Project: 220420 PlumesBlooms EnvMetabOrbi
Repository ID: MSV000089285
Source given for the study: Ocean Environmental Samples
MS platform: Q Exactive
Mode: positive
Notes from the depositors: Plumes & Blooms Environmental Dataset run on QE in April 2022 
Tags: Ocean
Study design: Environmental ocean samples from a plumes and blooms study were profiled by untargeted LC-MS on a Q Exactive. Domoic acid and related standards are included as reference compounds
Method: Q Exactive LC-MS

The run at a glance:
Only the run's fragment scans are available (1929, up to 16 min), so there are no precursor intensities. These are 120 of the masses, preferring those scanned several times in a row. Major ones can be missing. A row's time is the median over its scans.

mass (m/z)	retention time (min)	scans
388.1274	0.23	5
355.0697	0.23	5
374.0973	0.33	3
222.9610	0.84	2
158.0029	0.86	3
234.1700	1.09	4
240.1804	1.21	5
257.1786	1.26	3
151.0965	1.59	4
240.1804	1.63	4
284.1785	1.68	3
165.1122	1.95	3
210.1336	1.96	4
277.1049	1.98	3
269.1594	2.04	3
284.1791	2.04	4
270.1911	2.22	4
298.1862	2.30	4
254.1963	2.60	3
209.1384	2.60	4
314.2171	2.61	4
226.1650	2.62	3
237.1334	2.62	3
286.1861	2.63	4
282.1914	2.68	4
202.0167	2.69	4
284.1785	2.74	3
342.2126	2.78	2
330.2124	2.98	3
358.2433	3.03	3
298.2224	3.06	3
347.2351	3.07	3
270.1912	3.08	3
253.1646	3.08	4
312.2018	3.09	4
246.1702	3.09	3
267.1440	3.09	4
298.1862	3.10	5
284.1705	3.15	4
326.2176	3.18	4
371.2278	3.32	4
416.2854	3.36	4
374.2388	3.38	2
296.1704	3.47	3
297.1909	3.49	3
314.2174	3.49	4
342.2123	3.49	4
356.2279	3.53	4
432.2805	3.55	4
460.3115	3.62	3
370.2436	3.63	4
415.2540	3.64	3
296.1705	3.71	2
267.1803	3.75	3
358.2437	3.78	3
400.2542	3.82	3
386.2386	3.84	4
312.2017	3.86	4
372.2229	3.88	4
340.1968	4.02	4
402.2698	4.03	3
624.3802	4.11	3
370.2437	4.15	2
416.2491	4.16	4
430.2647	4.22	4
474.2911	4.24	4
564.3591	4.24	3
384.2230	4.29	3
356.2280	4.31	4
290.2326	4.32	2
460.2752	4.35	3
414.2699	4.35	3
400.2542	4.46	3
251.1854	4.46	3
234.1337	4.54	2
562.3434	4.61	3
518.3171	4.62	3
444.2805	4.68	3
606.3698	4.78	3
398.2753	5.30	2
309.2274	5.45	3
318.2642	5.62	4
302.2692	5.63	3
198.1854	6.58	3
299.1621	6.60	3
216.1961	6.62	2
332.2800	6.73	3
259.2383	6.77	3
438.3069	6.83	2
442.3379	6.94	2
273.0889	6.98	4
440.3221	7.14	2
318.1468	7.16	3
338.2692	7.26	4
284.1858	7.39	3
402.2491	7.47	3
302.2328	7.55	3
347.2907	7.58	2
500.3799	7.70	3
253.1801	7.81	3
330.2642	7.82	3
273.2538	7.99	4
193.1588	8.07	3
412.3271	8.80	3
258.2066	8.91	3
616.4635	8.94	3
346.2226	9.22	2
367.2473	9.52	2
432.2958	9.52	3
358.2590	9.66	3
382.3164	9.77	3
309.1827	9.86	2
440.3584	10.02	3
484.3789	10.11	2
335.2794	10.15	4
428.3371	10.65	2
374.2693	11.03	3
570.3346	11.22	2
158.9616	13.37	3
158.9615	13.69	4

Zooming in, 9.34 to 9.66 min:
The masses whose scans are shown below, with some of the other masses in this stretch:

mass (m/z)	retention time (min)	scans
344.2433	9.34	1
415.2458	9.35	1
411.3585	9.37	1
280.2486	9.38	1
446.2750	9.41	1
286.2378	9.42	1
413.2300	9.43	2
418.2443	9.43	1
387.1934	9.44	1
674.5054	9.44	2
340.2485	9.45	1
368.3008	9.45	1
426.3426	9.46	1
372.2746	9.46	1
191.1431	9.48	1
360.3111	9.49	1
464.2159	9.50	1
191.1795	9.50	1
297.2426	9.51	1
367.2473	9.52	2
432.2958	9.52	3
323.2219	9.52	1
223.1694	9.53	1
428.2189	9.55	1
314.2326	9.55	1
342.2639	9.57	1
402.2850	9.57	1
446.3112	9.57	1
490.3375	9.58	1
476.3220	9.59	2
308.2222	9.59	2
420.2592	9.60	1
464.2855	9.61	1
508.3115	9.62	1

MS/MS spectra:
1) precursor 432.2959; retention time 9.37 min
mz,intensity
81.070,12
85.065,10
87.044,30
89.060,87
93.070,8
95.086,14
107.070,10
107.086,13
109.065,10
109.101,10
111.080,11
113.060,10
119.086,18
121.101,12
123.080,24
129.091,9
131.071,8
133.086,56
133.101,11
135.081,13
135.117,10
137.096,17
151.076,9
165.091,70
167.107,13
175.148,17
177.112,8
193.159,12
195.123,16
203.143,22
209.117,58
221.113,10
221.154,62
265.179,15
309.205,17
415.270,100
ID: Best ion formula, uncertain: C22H42NO7+. Estimated probability 0.90.
Assigned peaks:
  81.070 C6H9+
  85.065 C5H9O+
  87.044 C4H7O2+
  89.060 C4H9O2+
  93.070 C7H9+
  95.086 C7H11+
  107.070 C4H11O3+
  107.086 C8H11+
  109.065 C7H9O+
  109.101 C8H13+
  111.080 C7H11O+
  113.060 C6H9O2+
  119.086 C9H11+
  121.101 C9H13+
  123.080 C8H11O+
  129.091 C7H13O2+
  131.071 C6H11O3+
  135.081 C9H11O+
  135.117 C10H15+
  137.096 C9H13O+
  151.076 C9H11O2+
  165.091 C10H13O2+
  167.107 C10H15O2+
  175.148 C13H19+
  177.112 C8H17O4+
  193.159 C13H21O+
  195.123 C8H19O5+
  203.143 C14H19O+
  209.117 C12H17O3+
  221.154 C14H21O2+
  415.270 C22H39O7+ (NH3 lost)

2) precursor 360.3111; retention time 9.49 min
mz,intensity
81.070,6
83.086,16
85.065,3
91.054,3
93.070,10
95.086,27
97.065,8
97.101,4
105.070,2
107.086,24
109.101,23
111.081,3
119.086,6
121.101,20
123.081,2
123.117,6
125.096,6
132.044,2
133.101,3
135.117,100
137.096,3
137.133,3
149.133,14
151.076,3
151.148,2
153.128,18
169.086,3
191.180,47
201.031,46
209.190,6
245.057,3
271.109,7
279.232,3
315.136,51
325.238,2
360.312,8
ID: Best ion formula, uncertain: C20H42NO4+. Estimated probability 0.58.
Ranked candidates for C20H38O4 [M+NH4]+:
  3-hexanoyloxytetradecanoic acid, CCCCCCCCCCCC(CC(=O)O)OC(=O)CCCCC (0.06)
  8-hexanoyloxytetradecanoic acid, CCCCCCC(CCCCCCC(=O)O)OC(=O)CCCCC (0.04)
  other (0.90)
Assigned peaks:
  81.070 C6H9+
  83.086 C6H11+
  93.070 C7H9+
  95.086 C7H11+
  97.065 C6H9O+
  107.086 C8H11+
  109.101 C8H13+
  119.086 C9H11+
  121.101 C9H13+
  123.117 C9H15+
  125.096 C8H13O+
  135.117 C10H15+
  149.133 C11H17+
  153.128 C10H17O+
  191.180 C14H23+
  360.312 precursor

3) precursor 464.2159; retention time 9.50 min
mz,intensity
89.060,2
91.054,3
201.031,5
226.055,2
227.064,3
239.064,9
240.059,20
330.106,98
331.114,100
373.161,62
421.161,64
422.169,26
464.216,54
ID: Likely formula C30H29N3S ([M+H]+, ion C30H30N3S+). Estimated probability 0.78.
Assigned peaks:
  239.064 C14H11N2S+
  240.059 C13H10N3S+
  330.106 C20H16N3S+
  331.114 C20H17N3S+•
  373.161 C23H23N3S+•
  421.161 C27H23N3S+•
  422.169 C27H24N3S+ (C3H6 lost)
  464.216 precursor

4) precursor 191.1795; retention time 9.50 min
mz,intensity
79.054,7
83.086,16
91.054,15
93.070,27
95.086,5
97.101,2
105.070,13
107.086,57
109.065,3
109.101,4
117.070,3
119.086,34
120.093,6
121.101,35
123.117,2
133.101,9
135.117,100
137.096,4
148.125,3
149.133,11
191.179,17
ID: Ion formula C14H23+; adduct and structure open. Estimated probability 1.00.
Assigned peaks:
  79.054 C6H7+
  83.086 C6H11+
  91.054 C7H7+
  93.070 C7H9+ (C7H14 lost)
  95.086 C7H11+ (C7H12 lost)
  105.070 C8H9+ (C6H14 lost)
  107.086 C8H11+ (C6H12 lost)
  109.101 C8H13+ (C6H10 lost)
  119.086 C9H11+ (C5H12 lost)
  121.101 C9H13+ (C5H10 lost)
  135.117 C10H15+ (C4H8 lost)
  149.133 C11H17+ (C3H6 lost)
  191.179 precursor

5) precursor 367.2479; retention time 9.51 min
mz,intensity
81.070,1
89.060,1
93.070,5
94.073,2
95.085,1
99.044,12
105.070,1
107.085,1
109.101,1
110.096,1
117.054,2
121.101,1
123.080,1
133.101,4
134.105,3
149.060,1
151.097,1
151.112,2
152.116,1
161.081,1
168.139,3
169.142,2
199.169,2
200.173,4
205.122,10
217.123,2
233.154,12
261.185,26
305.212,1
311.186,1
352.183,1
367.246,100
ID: Likely formula C21H34O5 ([M+H]+, ion C21H35O5+). A better scan would help confirm this. Estimated probability 0.84.
Assigned peaks:
  93.070 C7H9+
  99.044 C5H7O2+
  117.054 C5H9O3+
  151.112 C10H15O+
  161.081 C7H13O4+
  199.169 C12H23O2+
  205.122 C13H17O2+
  233.154 C15H21O2+
  261.185 C17H25O2+
  305.212 C19H29O3+ (C2H6O2 lost)
  311.186 C17H27O5+ (C4H8 lost)
  367.246 precursor

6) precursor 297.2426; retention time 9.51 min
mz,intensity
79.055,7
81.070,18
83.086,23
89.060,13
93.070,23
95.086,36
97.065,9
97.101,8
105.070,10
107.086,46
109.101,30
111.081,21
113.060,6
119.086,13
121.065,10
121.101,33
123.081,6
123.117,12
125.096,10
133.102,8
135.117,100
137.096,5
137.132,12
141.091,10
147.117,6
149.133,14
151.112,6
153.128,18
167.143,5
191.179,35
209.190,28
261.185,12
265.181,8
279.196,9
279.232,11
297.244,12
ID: Ion formula C18H33O3+; adduct and structure open. Estimated probability 1.00.
Assigned peaks:
  79.055 C6H7+
  81.070 C6H9+
  83.086 C6H11+
  93.070 C7H9+
  95.086 C7H11+
  97.065 C6H9O+
  97.101 C7H13+
  105.070 C8H9+
  107.086 C8H11+
  109.101 C8H13+
  111.081 C7H11O+
  113.060 C6H9O2+
  119.086 C9H11+
  121.065 C8H9O+
  121.101 C9H13+
  123.081 C8H11O+
  123.117 C9H15+
  125.096 C8H13O+
  135.117 C10H15+
  137.096 C9H13O+
  137.132 C10H17+
  141.091 C8H13O2+
  147.117 C11H15+
  149.133 C11H17+
  151.112 C10H15O+
  153.128 C10H17O+
  167.143 C11H19O+
  191.179 C14H23+
  209.190 C14H25O+ (C4H8O2 lost)
  279.232 C18H31O2+ (H2O lost)
  297.244 precursor

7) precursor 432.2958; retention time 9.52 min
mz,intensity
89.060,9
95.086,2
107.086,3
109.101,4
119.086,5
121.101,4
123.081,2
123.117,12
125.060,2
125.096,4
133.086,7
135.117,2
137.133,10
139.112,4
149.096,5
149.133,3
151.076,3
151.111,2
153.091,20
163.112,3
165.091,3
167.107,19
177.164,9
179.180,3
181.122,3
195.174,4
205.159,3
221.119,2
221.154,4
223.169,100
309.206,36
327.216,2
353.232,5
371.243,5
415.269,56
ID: Best ion formula, uncertain: C22H42NO7+. Estimated probability 0.85.
Assigned peaks:
  89.060 C4H9O2+
  109.101 C8H13+
  119.086 C9H11+
  123.117 C9H15+
  125.096 C8H13O+
  137.133 C10H17+
  149.096 C10H13O+
  153.091 C9H13O2+
  167.107 C10H15O2+
  177.164 C13H21+
  221.154 C14H21O2+
  223.169 C14H23O2+
  353.232 C20H33O5+
  371.243 C20H35O6+ (C2H7NO lost)
  415.269 C22H39O7+ (NH3 lost)

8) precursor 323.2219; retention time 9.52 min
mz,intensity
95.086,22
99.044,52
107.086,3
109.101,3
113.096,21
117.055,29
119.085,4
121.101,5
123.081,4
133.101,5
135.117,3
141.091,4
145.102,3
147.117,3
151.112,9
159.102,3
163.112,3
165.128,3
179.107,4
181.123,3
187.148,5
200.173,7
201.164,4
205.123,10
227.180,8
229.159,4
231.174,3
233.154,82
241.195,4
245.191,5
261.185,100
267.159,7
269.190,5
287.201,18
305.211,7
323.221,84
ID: Likely formula C19H30O4 ([M+H]+, ion C19H31O4+). Estimated probability 0.71.
Assigned peaks:
  95.086 C7H11+
  99.044 C5H7O2+
  113.096 C7H13O+
  117.055 C5H9O3+
  119.085 C9H11+
  121.101 C9H13+
  123.081 C8H11O+
  141.091 C8H13O2+
  151.112 C10H15O+
  179.107 C11H15O2+
  187.148 C14H19+
  205.123 C13H17O2+
  227.180 C17H23+
  233.154 C15H21O2+ (C4H10O2 lost)
  241.195 C18H25+
  245.191 C17H25O+ (C2H6O3 lost)
  261.185 C17H25O2+ (C2H6O2 lost)
  267.159 C15H23O4+ (C4H8 lost)
  269.190 C19H25O+ (3 H2O lost)
  287.201 C19H27O2+ (2 H2O lost)
  305.211 C19H29O3+ (H2O lost)
  323.221 precursor

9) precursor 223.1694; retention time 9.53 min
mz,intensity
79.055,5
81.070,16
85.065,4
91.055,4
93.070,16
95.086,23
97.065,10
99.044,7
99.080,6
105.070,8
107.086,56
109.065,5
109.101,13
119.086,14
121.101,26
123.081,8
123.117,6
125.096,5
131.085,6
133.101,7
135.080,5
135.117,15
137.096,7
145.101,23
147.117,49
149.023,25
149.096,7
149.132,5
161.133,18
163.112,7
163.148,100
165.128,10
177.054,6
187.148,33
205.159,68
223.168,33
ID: Ion formula C14H23O2+; adduct and structure open. Estimated probability 1.00.
Assigned peaks:
  79.055 C6H7+
  81.070 C6H9+
  85.065 C5H9O+
  91.055 C7H7+
  93.070 C7H9+
  95.086 C7H11+
  97.065 C6H9O+
  99.044 C5H7O2+
  99.080 C6H11O+
  105.070 C8H9+
  107.086 C8H11+
  109.065 C7H9O+
  109.101 C8H13+
  119.086 C9H11+
  121.101 C9H13+
  123.081 C8H11O+
  123.117 C9H15+
  125.096 C8H13O+ (C6H10O lost)
  135.080 C9H11O+ (C5H12O lost)
  135.117 C10H15+ (C4H8O2 lost)
  137.096 C9H13O+ (C5H10O lost)
  145.101 C11H13+
  147.117 C11H15+ (C3H8O2 lost)
  149.096 C10H13O+ (C4H10O lost)
  149.132 C11H17+ (C3H6O2 lost)
  161.133 C12H17+ (C2H6O2 lost)
  163.112 C11H15O+ (C3H8O lost)
  163.148 C12H19+ (C2H4O2 lost)
  165.128 C11H17O+ (C3H6O lost)
  187.148 C14H19+ (2 H2O lost)
  205.159 C14H21O+ (H2O lost)
  223.168 precursor

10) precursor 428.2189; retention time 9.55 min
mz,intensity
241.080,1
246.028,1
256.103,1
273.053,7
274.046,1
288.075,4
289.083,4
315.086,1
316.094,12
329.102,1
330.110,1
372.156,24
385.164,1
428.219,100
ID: Mass differences fit C4H8 to 372.156. Ranked ion formulas (unconfirmed): C24H34N3S2+, score 0.56. Top candidate: [M+H]+ of C24H33N3S2. If C24H34N3S2+: fragment formulas: 372.156 C20H26N3S2+, 316.094 C16H18N3S2+, 289.083 C15H17N2S2+. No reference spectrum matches.

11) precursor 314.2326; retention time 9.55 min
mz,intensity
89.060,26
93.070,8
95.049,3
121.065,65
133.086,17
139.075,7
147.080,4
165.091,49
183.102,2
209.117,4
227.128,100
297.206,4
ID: Ion formula C17H32NO4+; adduct and structure open. Estimated probability 1.00.
Assigned peaks:
  93.070 C7H9+
  121.065 C8H9O+
  139.075 C8H11O2+
  147.080 C10H11O+
  165.091 C10H13O2+
  227.128 C12H19O4+ (C5H13N lost)

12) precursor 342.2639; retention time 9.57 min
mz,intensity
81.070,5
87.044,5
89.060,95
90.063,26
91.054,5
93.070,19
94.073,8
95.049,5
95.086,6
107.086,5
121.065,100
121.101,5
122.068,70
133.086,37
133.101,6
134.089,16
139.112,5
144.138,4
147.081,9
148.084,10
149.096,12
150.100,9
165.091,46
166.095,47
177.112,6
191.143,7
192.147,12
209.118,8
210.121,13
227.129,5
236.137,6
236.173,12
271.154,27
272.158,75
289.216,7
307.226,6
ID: Best ion formula, uncertain: C19H36NO4+. Estimated probability 0.59.
Assigned peaks:
  81.070 C6H9+
  87.044 C4H7O2+
  91.054 C7H7+
  93.070 C7H9+
  95.049 C6H7O+
  95.086 C7H11+
  107.086 C8H11+
  121.065 C8H9O+
  121.101 C9H13+
  139.112 C9H15O+
  144.138 C8H18NO+
  147.081 C10H11O+
  149.096 C10H13O+
  165.091 C10H13O2+
  227.129 C12H19O4+
  289.216 C19H29O2+ (2 H2O + NH3 lost)
  307.226 C19H31O3+ (H2O + NH3 lost)

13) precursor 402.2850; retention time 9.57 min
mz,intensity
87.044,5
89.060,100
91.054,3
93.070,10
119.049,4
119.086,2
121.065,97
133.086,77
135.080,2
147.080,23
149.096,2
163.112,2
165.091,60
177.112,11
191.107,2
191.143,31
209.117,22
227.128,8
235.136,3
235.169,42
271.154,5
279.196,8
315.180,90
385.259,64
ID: [M+NH4]+ of C21H36O6; a weak lead is CCC(C)(C)c1ccc(OCCOCCOCCOCCOCCO)cc1 or something close to it. Estimated probability 0.50. Likely class: Benzene and substituted derivatives.
Ranked candidates for C21H36O6 [M+NH4]+:
  CCC(C)(C)c1ccc(OCCOCCOCCOCCOCCO)cc1 (0.11)
  other (0.89)
Assigned peaks:
  87.044 C4H7O2+
  93.070 C7H9+
  121.065 C8H9O+
  147.080 C10H11O+
  165.091 C10H13O2+
  191.143 C13H19O+
  209.117 C12H17O3+
  227.128 C12H19O4+
  271.154 C14H23O5+
  315.180 C16H27O6+ (C5H13N lost)
  385.259 C21H37O6+ (NH3 lost)

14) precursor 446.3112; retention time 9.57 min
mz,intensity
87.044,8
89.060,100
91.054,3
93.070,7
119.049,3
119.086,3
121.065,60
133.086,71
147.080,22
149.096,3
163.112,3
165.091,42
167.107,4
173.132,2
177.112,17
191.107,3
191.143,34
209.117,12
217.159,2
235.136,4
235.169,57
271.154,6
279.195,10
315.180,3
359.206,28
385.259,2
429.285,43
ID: Likely formula C23H40O7 ([M+NH4]+, ion C23H44NO7+). Estimated probability 0.99. Likely class: Benzene and substituted derivatives.
Assigned peaks:
  87.044 C4H7O2+
  89.060 C4H9O2+
  93.070 C7H9+
  121.065 C8H9O+
  147.080 C10H11O+
  165.091 C10H13O2+
  167.107 C10H15O2+
  177.112 C8H17O4+
  191.143 C13H19O+
  209.117 C12H17O3+
  235.169 C15H23O2+
  271.154 C14H23O5+
  359.206 C18H31O7+ (C5H13N lost)
  429.285 C23H41O7+ (NH3 lost)

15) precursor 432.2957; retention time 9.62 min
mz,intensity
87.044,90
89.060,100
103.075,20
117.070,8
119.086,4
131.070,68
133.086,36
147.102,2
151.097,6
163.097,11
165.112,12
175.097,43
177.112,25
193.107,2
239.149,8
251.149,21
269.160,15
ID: Best ion formula, uncertain: C22H42NO7+. Estimated probability 0.76.
Assigned peaks:
  87.044 C4H7O2+
  89.060 C4H9O2+
  103.075 C5H11O2+
  117.070 C9H9+
  131.070 C6H11O3+
  151.097 C6H15O4+
  163.097 C7H15O4+
  165.112 C7H17O4+
  175.097 C8H15O4+
  177.112 C8H17O4+
  239.149 C10H23O6+
  251.149 C11H23O6+
  269.160 C11H25O7+

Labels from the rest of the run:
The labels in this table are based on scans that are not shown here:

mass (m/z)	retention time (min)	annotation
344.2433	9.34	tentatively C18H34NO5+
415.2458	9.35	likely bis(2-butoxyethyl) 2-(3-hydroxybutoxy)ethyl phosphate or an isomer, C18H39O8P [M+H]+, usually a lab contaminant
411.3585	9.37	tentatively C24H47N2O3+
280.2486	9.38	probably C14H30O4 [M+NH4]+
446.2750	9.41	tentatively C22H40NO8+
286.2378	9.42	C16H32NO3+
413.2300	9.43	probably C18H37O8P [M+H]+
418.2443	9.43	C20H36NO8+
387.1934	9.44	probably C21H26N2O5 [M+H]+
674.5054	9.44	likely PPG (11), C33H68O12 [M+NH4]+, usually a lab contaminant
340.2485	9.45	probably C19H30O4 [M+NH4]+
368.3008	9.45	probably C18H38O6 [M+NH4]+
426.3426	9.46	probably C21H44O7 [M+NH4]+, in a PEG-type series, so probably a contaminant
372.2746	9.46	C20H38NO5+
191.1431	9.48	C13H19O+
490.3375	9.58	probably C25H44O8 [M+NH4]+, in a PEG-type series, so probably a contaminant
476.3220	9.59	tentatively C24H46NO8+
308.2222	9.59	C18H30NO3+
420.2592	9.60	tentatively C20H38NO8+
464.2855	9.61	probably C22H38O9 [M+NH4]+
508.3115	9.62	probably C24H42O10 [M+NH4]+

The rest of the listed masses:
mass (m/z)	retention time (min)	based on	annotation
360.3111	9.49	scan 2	tentatively C20H42NO4+
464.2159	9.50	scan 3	probably C30H29N3S [M+H]+
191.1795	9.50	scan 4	C14H23+
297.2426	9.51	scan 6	C18H33O3+
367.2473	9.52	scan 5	probably C21H34O5 [M+H]+
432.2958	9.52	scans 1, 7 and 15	tentatively C22H42NO7+
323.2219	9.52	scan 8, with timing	probably [M+H]+ of the molecule that gives 340.2485 (C19H30O4)
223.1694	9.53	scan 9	C14H23O2+
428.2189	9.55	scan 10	no label
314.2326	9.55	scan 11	C17H32NO4+, in a PEG-type series, so probably a contaminant
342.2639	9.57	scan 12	tentatively C19H36NO4+, in a PEG-type series, so probably a contaminant
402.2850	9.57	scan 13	tentatively CCC(C)(C)c1ccc(OCCOCCOCCOCCOCCO)cc1 or an isomer, C21H36O6 [M+NH4]+, usually a lab contaminant
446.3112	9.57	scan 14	probably C23H40O7 [M+NH4]+, in a PEG-type series, so probably a contaminant

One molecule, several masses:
- At 9.45 min, 2 masses probably come from one molecule, C19H30O4: 340.2485 [M+NH4]+ and 323.2219 [M+H]+.